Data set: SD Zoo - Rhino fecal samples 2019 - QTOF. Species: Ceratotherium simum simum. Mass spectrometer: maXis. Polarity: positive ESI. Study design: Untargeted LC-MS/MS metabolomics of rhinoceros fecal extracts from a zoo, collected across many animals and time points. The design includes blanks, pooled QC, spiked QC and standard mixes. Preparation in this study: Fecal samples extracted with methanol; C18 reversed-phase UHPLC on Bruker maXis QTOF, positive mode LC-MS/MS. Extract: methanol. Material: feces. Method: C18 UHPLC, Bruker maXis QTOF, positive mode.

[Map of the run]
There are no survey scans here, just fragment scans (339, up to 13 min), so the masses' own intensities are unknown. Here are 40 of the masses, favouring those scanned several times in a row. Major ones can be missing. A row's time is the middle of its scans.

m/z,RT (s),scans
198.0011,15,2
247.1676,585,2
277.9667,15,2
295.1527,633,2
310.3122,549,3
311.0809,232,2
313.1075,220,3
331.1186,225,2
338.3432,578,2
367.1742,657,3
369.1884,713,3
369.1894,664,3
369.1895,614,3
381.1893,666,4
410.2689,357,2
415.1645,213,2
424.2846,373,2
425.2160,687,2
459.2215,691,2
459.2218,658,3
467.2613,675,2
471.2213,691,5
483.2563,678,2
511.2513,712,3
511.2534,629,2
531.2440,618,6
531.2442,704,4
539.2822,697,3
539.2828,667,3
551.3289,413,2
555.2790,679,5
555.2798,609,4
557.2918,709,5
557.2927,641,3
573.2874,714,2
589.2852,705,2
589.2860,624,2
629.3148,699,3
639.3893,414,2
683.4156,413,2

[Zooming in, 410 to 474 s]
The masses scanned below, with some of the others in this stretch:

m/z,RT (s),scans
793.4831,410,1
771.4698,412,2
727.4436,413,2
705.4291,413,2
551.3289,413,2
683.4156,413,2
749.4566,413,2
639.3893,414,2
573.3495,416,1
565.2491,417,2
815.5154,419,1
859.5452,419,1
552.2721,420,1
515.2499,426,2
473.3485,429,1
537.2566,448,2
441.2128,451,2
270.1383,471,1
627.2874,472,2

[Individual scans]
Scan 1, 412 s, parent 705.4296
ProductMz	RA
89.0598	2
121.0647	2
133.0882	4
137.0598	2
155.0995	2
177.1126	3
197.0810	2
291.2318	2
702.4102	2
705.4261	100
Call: Ion formula probably C32H65O16+. This scan alone may not settle the call. Estimated probability 0.71.
Peak assignments:
  705.4261 = C32H65O16+ (precursor)
  291.2318 = C19H31O2+
  177.1126 = C8H17O4+
  89.0598 = C4H9O2+

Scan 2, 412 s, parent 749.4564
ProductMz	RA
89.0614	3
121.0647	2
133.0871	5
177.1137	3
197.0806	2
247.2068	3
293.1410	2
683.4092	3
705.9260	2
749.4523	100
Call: Ion formula probably C34H69O17+. This scan alone may not settle the call. Estimated probability 0.70.
Peak assignments:
  749.4523 = C34H69O17+ (precursor)
  247.2068 = C17H27O+
  177.1137 = C8H17O4+
  133.0871 = C6H13O3+

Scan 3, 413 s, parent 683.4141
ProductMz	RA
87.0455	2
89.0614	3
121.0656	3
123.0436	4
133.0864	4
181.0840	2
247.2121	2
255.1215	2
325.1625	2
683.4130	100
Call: No confident match or formula.

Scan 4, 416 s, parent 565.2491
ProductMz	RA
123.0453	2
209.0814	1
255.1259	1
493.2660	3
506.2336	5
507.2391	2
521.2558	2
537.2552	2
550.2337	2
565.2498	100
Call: Ion formula probably C33H33N4O5+. This scan alone may not settle the call. Estimated probability 0.70.
Candidates for C33H32N4O5 [M+H]+, with the chance of each:
  C=CC1=C(C)c2nc1cc1[nH]c(cc3nc(cc4[nH]c([o+]2)c(C=C)c4C)C(C)=C3CCC(=O)O)c(CCC(=O)[O-])c1C, p=0.10
  C=Cc1c(C)c2cc3nc(c4c5nc(cc6[nH]c(cc1[nH]2)c(C)c6CC)C(C)=C5C(=O)OC(=O)C4)C(CCC(=O)O)C3, p=0.08
  something else, p=0.82
Peak assignments:
  565.2498 = C33H33N4O5+ (precursor)
  521.2558 = C32H33N4O3+ loss of CO2

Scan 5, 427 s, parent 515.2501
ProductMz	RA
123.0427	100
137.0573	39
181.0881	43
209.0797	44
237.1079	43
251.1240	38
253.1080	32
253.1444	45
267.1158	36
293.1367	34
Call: Ion formula probably C23H40NaO11+. This scan alone may not settle the call. Estimated probability 0.68.
Peak assignments:
  293.1367 = C14H22NaO5+
  253.1080 = C13H17O5+
  251.1240 = C12H20NaO4+

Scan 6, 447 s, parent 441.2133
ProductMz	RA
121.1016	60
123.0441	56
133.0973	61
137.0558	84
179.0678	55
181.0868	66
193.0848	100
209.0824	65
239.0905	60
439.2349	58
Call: Ion formula probably C20H34NaO9+. This scan alone may not settle the call. Estimated probability 0.67.
Peak assignments:
  121.1016 = C9H13+

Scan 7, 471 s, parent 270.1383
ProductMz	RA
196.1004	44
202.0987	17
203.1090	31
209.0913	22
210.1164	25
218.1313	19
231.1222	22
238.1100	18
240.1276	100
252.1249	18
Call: Losses from the precursor: CH2O to 240.1276, C2H4O2 to 210.1164.

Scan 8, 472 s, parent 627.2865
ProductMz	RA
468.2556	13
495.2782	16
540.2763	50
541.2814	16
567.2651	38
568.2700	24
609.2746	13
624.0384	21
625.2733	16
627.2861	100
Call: Ion formula probably C35H39N4O7+. This scan alone may not settle the call. Estimated probability 0.68.
Candidates for C35H38N4O7 [M+H]+, with the chance of each:
  CCC1c2cc3[nH]c4c(c3C)C(=O)C(O)(C(=O)OC)c4c3nc(cc4[nH]c(cc(n2)C1C)c(C(C)=O)c4C)C(C)C3CCC(=O)O, p=0.25
  something else, p=0.75
Peak assignments:
  627.2861 = C35H39N4O7+ (precursor)
  609.2746 = C35H37N4O6+ loss of H2O
  567.2651 = C33H35N4O5+ loss of C2H4O2
  540.2763 = C34H38NO5+ loss of CHN3O2
  468.2556 = C31H34NO3+

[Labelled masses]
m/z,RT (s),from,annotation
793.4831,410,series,"likely an ethoxylated polymer, in a series with steps of C2H4O"
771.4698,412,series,"likely an ethoxylated polymer, in a series with steps of C2H4O"
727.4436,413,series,"likely an ethoxylated polymer, in a series with steps of C2H4O"
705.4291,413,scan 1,"tentatively C32H65O16+, in a PEG-type series, so probably a contaminant"
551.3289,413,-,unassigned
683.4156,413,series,"likely an ethoxylated polymer, in a series with steps of C2H4O"
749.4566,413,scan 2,"tentatively C34H69O17+, in a PEG-type series, so probably a contaminant"
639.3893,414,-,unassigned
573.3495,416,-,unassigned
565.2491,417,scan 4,tentatively C33H33N4O5+
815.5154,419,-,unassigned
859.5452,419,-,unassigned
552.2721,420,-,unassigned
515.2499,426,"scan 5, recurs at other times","tentatively C23H40NaO11+ (perhaps background, or a peak's tail)"
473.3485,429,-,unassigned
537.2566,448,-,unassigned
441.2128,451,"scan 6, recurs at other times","tentatively C20H34NaO9+ (perhaps background, or a peak's tail)"
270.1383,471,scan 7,unassigned
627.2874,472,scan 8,tentatively C35H39N4O7+